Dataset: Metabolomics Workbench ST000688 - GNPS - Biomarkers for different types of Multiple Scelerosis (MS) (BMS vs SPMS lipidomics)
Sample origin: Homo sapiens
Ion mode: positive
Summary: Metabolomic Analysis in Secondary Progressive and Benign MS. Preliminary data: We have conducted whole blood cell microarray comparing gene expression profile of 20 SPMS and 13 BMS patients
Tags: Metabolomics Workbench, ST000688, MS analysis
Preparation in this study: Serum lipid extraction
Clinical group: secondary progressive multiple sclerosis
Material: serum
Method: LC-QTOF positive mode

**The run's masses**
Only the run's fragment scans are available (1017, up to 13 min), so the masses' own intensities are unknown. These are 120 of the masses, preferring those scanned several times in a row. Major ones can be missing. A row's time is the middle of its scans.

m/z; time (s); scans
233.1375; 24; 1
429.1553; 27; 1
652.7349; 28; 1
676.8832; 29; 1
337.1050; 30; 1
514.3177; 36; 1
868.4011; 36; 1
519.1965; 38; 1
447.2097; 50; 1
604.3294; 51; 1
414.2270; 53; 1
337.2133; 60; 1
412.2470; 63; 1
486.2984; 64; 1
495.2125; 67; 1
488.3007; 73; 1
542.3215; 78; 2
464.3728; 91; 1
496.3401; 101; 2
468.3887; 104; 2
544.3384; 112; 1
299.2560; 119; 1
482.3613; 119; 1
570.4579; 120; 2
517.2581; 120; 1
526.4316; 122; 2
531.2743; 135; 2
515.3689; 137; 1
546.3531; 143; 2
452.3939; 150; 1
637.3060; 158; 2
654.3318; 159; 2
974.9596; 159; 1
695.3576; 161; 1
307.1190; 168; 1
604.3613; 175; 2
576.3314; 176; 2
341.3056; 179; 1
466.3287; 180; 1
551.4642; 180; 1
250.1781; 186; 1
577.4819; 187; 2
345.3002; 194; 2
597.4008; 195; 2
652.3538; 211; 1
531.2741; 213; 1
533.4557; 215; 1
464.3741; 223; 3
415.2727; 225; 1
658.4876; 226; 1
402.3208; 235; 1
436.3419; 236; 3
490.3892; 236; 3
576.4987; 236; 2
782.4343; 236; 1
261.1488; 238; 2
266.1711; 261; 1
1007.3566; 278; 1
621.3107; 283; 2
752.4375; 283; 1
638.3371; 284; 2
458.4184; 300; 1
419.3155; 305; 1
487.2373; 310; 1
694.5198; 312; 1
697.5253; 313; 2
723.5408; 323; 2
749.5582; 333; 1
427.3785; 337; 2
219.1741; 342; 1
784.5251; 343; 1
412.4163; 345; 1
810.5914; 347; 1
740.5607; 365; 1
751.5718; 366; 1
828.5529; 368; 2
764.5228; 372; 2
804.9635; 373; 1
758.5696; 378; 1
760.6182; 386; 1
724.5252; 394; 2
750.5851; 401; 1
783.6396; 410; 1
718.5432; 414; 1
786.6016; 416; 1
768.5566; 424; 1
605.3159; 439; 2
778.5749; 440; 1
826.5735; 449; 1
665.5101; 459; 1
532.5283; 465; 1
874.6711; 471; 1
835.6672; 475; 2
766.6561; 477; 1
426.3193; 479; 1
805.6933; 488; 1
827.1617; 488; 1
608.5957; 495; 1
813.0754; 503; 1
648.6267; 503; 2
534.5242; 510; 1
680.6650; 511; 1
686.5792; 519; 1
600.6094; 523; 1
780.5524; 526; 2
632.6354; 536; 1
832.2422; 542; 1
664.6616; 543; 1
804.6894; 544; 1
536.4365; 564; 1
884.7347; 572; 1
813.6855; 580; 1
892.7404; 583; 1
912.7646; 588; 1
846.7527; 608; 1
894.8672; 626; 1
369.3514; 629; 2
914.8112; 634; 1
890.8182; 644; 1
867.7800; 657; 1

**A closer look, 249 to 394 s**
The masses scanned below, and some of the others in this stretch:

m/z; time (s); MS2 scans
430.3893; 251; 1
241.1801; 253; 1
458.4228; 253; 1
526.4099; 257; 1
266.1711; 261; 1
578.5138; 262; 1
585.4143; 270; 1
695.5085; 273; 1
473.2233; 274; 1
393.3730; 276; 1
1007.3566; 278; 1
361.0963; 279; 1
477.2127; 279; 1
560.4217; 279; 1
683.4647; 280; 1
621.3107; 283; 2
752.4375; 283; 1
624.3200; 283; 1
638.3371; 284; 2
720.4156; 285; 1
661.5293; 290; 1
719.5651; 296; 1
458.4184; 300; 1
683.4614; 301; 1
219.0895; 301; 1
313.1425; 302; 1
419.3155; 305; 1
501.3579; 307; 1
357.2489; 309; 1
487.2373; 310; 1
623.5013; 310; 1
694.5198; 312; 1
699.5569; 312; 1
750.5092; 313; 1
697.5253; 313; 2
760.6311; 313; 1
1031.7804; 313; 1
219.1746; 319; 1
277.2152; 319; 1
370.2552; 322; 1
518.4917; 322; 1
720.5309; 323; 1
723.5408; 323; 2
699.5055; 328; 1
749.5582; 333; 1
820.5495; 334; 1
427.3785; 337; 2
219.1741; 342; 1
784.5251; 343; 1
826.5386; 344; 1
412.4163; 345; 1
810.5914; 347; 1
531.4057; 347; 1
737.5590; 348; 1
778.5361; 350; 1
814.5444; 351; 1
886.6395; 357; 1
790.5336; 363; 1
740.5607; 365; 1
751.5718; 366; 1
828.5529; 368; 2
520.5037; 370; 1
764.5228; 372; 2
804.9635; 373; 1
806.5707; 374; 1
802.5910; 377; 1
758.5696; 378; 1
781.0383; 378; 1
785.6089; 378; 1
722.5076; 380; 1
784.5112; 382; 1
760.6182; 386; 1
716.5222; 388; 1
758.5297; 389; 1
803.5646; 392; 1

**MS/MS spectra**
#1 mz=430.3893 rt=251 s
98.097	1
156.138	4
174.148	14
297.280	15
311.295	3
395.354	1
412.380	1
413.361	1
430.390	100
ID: Likely formula C25H51NO4 ([M+H]+, ion C25H52NO4+).
Candidates for C25H51NO4 [M+H]+, with the chance of each:
  CCCCCCCCCCCCCCCC(=O)OC(C)CN(CC(C)O)CC(C)O (in silico) (0.17)
  other (0.83)
Peak assignments:
  430.390: C25H52NO4+ (precursor)
  413.361: C25H49O4+ (NH3 lost)
  412.380: C25H50NO3+ (H2O lost)
  395.354: C25H47O3+ (H2O + NH3 lost)
  311.295: C20H39O2+ (C5H13NO2 lost)
  297.280: C19H37O2+ (C6H15NO2 lost)
  174.148: C9H20NO2+
  156.138: C9H18NO+
  98.097: C6H12N+

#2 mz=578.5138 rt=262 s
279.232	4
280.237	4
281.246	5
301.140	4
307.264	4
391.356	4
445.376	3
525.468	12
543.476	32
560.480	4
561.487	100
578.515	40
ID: Likely formula C36H64O4 ([M+NH4]+, ion C36H68NO4+). Likely class: Fatty Acyls.
Peak assignments:
  578.515: C36H68NO4+ (precursor)
  561.487: C36H65O4+ (NH3 lost)
  543.476: C36H63O3+ (H2O + NH3 lost)
  525.468: C36H61O2+ (2 H2O + NH3 lost)
  391.356: C26H47O2+ (C10H21NO2 lost)
  281.246: C18H33O2+
  279.232: C18H31O2+

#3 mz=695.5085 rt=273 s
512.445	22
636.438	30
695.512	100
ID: Likely formula C37H73N2O6P ([M+Na]+, ion C37H73N2NaO6P+).
Peak assignments:
  695.512: C37H73N2NaO6P+ (precursor)
  636.438: C34H64NNaO6P+ (C3H9N lost)

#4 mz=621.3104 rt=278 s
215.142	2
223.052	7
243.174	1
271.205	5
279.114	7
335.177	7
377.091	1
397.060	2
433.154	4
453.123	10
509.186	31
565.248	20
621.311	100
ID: Likely formula C33H50O7P2 ([M+H]+, ion C33H51O7P2+).
Peak assignments:
  565.248: C29H43O7P2+ (C4H8 lost)
  509.186: C25H35O7P2+ (C8H16 lost)
  453.123: C21H27O7P2+ (C12H24 lost)
  433.154: C19H31O7P2+ (C14H20 lost)
  397.060: C17H19O7P2+
  279.114: C15H20O3P+
  271.205: C19H27O+
  223.052: C11H12O3P+
  215.142: C15H19O+

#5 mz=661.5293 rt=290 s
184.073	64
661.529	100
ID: [M+H]+ of SM 31:1;O2, C36H73N2O6P (rule-based lipid annotation). Sum composition; the individual chains are not resolved.
Peak assignments:
  661.529: C36H74N2O6P+ (precursor)
  184.073: C5H15NO4P+

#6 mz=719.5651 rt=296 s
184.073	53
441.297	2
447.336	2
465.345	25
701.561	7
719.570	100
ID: Likely formula C39H79N2O7P ([M+H]+, ion C39H80N2O7P+).
Peak assignments:
  719.570: C39H80N2O7P+ (precursor)
  701.561: C39H78N2O6P+ (H2O lost)
  465.345: C23H50N2O5P+
  184.073: C5H15NO4P+

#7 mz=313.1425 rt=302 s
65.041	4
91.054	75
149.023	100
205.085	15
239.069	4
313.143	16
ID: Benzyl butyl phthalate, CCCCOC(=O)c1ccccc1C(=O)OCc1ccccc1 or a close isomer (C19H20O4, [M+H]+).
Candidates for C19H20O4 [M+H]+, with the chance of each:
  Benzyl butyl phthalate, CCCCOC(=O)c1ccccc1C(=O)OCc1ccccc1 (0.42)
  other (0.58)
Peak assignments:
  313.143: C19H21O4+ (precursor)
  205.085: C12H13O3+ (C7H8O lost)
  149.023: C8H5O3+ (C11H16O lost)
  91.054: C7H7+

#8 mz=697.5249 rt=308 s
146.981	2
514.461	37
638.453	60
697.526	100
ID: [M+Na]+ of SM 32:1;O2, C37H75N2O6P.
Peak assignments:
  697.526: C37H75N2NaO6P+ (precursor)
  638.453: C34H66NNaO6P+ (C3H9N lost)

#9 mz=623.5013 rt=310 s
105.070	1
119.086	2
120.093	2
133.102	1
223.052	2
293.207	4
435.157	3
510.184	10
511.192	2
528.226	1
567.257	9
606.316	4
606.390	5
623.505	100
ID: Low-mass fragments fit 133.102 C10H13+, 119.086 C9H11+, 105.070 C8H9+.

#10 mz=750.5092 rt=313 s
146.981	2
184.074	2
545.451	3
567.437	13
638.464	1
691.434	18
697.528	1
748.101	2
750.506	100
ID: Likely formula C40H74NO8P ([M+Na]+, ion C40H74NNaO8P+).
Peak assignments:
  750.506: C40H74NNaO8P+ (precursor)
  691.434: C37H65NaO8P+ (C3H9N lost)
  146.981: C2H5NaO4P+

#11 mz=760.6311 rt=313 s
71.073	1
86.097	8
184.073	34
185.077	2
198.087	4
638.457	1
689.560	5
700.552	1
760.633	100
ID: Ion formula C42H87N3O6P+; adduct and structure open.
Peak assignments:
  760.633: C42H87N3O6P+ (precursor)
  689.560: C38H78N2O6P+ (C4H9N lost)
  198.087: C8H12N3O3+
  86.097: C5H12N+

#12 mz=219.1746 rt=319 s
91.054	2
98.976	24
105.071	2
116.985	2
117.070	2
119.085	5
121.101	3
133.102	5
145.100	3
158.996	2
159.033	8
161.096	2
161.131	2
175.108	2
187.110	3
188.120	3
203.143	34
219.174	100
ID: Ion formula C15H23O+; adduct and structure open.
Peak assignments:
  219.174: C15H23O+ (precursor)
  203.143: C14H19O+ (CH4 lost)
  161.131: C12H17+ (C3H6O lost)
  161.096: C11H13O+ (C4H10 lost)
  145.100: C11H13+ (C4H10O lost)
  133.102: C10H13+ (C5H10O lost)
  121.101: C9H13+ (C6H10O lost)
  119.085: C9H11+ (C6H12O lost)
  117.070: C9H9+ (C6H14O lost)
  105.071: C8H9+ (C7H14O lost)
  91.054: C7H7+ (C8H16O lost)

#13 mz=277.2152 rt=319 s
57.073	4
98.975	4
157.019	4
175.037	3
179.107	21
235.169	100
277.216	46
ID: Likely formula C18H28O2 ([M+H]+, ion C18H29O2+).
Peak assignments:
  277.216: C18H29O2+ (precursor)
  235.169: C15H23O2+ (C3H6 lost)
  179.107: C11H15O2+ (C7H14 lost)

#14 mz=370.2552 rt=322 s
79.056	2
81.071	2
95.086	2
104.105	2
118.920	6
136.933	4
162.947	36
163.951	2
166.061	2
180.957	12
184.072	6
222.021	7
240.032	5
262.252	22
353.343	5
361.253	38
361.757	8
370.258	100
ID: Low-mass fragments fit 95.086 C7H11+, 81.071 C6H9+.

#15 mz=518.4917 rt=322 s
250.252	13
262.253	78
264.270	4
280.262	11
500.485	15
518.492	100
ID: Ion formula C34H64NO2+; adduct and structure open.
Peak assignments:
  518.492: C34H64NO2+ (precursor)
  500.485: C34H62NO+ (H2O lost)
  280.262: C18H34NO+
  264.270: C18H34N+
  262.253: C18H32N+
  250.252: C17H32N+

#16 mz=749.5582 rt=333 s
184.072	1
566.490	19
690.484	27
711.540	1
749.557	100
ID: Likely formula C41H79N2O6P ([M+Na]+, ion C41H79N2NaO6P+).
Peak assignments:
  749.557: C41H79N2NaO6P+ (precursor)
  690.484: C38H70NNaO6P+ (C3H9N lost)

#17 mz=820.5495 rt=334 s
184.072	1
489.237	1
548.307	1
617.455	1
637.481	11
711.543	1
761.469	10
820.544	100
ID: Likely formula C44H80NO9P ([M+Na]+, ion C44H80NNaO9P+).
Peak assignments:
  820.544: C44H80NNaO9P+ (precursor)
  761.469: C41H71NaO9P+ (C3H9N lost)
  489.237: C25H39NaO6P+

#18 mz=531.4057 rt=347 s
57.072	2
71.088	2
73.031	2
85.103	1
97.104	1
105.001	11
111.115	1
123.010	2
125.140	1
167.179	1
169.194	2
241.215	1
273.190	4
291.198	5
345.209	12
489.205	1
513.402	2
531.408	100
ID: Level 2: C30H58O5S | [M+H]+ | CCCCCCCCCCCCOC(=O)CCSCCC(=O)OCCCCCCC(O)CCCCC Chain, branch and double-bond positions are not determined.
Peak assignments:
  531.408: C30H59O5S+ (precursor)
  345.209: C18H33O4S+ (C12H26O lost)
  291.198: C15H31O3S+
  273.190: C15H29O2S+
  241.215: C15H29O2+
  169.194: C12H25+
  167.179: C12H23+
  123.010: C3H7O3S+
  105.001: C3H5O2S+

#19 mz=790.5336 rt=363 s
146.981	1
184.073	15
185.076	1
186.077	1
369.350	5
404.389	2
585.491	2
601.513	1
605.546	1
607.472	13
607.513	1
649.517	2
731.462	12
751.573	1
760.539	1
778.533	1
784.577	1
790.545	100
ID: Precursor loses C3H9N to 731.462, C2H8NO4P to 649.517.

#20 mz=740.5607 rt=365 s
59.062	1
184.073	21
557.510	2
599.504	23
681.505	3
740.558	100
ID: Lipid: PC O-34:4 (C42H78NO7P, [M+H]+).
Peak assignments:
  740.558: C42H79NO7P+ (precursor)
  681.505: C39H72NO6P+•
  599.504: C39H67O4+
  184.073: C5H15NO4P+

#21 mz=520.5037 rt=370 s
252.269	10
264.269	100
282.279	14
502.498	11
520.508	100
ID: Tentatively the lipid Cer 34:1;O2 (C34H67NO3, [M+H-H2O]+).
Peak assignments:
  520.508: C34H66NO2+ (precursor)
  502.498: C34H64NO+ (H2O lost)
  282.279: C18H36NO+
  264.269: C18H34N+
  252.269: C17H34N+

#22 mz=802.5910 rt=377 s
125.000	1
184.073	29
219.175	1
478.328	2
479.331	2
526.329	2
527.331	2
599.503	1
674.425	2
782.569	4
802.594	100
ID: Probably PC 36:2;O, C44H84NO9P, as [M+H]+. A better scan would help confirm this.
Peak assignments:
  802.594: C44H85NO9P+ (precursor)
  527.331: C25H52O9P+
  478.328: C24H49NO6P+
  184.073: C5H15NO4P+
  125.000: C2H6O4P+

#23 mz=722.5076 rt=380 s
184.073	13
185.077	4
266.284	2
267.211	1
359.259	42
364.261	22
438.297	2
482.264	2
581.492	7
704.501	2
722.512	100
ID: Ion formula C41H73NO7P+; adduct and structure open.
Peak assignments:
  722.512: C41H73NO7P+ (precursor)
  704.501: C41H71NO6P+ (H2O lost)
  581.492: C39H65O3+ (C2H8NO4P lost)
  482.264: C25H41NO6P+
  359.259: C23H35O3+
  266.284: C18H36N+
  184.073: C5H15NO4P+

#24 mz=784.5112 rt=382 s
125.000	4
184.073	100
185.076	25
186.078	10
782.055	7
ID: Tentatively the lipid PC 34:5;O2 (C42H74NO10P, [M+H]+).
Peak assignments:
  184.073: C5H15NO4P+
  125.000: C2H6O4P+

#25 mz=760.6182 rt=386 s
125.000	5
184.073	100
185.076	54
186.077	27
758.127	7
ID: [M+H]+ of PC O-35:1, C43H86NO7P (rule-based lipid annotation). Only the total of carbons and double bonds is known.
Peak assignments:
  184.073: C5H15NO4P+
  125.000: C2H6O4P+

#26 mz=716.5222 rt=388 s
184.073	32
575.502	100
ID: Ion formula C39H75NO8P+; adduct and structure open.
Peak assignments:
  575.502: C37H67O4+ (C2H8NO4P lost)
  184.073: C5H15NO4P+

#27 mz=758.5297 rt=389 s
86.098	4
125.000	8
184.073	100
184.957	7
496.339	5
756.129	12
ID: Candidate ion formulas, none certain: C39H78NNaO9P+ 0.24.

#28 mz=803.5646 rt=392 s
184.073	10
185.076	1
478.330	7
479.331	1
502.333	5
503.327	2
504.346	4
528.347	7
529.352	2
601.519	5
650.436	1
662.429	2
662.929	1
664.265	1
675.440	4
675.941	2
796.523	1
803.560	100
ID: Best ion formula, uncertain: C43H81NO10P+. The selected precursor is its M+1 isotope peak.

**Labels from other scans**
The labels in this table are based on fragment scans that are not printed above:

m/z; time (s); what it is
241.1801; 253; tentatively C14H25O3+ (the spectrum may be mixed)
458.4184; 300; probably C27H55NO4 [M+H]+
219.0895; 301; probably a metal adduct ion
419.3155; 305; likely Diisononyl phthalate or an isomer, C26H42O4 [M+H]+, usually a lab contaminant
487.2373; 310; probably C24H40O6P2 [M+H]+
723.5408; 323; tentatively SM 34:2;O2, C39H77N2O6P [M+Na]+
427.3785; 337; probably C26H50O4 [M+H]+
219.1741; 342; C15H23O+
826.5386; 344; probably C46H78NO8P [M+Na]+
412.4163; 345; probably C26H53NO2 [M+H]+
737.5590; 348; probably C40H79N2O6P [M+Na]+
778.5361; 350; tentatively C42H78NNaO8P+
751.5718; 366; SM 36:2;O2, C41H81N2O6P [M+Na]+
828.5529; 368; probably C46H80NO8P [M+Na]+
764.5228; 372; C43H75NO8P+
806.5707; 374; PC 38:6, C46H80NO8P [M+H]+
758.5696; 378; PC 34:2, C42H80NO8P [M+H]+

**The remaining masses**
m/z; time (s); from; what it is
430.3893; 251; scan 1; probably C25H51NO4 [M+H]+
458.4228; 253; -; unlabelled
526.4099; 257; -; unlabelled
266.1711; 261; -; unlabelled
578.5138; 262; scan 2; probably C36H64O4 [M+NH4]+
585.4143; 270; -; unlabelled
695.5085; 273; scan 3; probably C37H73N2O6P [M+Na]+
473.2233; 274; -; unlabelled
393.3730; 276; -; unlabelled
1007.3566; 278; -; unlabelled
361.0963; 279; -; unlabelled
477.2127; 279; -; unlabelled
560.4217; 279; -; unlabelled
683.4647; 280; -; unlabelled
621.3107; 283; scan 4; probably C33H50O7P2 [M+H]+
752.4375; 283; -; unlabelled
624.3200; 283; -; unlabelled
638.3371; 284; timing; probably [M+NH4]+ of the molecule that gives 621.3107 (C33H50O7P2)
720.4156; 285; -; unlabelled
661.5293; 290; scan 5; SM 31:1;O2, C36H73N2O6P [M+H]+
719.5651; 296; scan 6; probably C39H79N2O7P [M+H]+
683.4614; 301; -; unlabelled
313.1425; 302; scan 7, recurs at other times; Benzyl butyl phthalate or an isomer, C19H20O4 [M+H]+, usually a lab contaminant (perhaps background, or a peak's tail)
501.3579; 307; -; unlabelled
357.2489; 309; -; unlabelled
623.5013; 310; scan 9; unlabelled
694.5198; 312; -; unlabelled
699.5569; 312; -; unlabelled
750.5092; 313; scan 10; probably C40H74NO8P [M+Na]+
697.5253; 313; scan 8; SM 32:1;O2, C37H75N2O6P [M+Na]+
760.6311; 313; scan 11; C42H87N3O6P+
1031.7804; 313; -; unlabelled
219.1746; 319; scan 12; C15H23O+
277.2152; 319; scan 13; probably C18H28O2 [M+H]+
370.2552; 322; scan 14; unlabelled
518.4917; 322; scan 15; C34H64NO2+
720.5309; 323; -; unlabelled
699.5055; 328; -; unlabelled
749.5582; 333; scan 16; probably C41H79N2O6P [M+Na]+
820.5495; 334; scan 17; probably C44H80NO9P [M+Na]+
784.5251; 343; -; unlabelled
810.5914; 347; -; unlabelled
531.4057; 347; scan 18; putatively CCCCCCCCCCCCOC(=O)CCSCCC(=O)OCCCCCCC(O)CCCCC or an isomer, C30H58O5S [M+H]+, usually a lab contaminant
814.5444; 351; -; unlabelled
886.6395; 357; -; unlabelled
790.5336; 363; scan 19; unlabelled
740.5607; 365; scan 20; PC O-34:4, C42H78NO7P [M+H]+
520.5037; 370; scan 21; tentatively Cer 34:1;O2, C34H67NO3 [M+H-H2O]+
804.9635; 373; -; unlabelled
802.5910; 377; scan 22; likely PC 36:2;O, C44H84NO9P [M+H]+
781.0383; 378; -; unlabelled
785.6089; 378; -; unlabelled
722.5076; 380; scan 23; C41H73NO7P+
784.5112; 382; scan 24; tentatively PC 34:5;O2, C42H74NO10P [M+H]+
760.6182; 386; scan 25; PC O-35:1, C43H86NO7P [M+H]+
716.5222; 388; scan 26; C39H75NO8P+
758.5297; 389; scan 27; unlabelled
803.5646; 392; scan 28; perhaps an isotope peak of C43H81NO10P+

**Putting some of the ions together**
- At 283 s, 2 masses probably come from one molecule, C33H50O7P2: 621.3107 [M+H]+ and 638.3371 [M+NH4]+.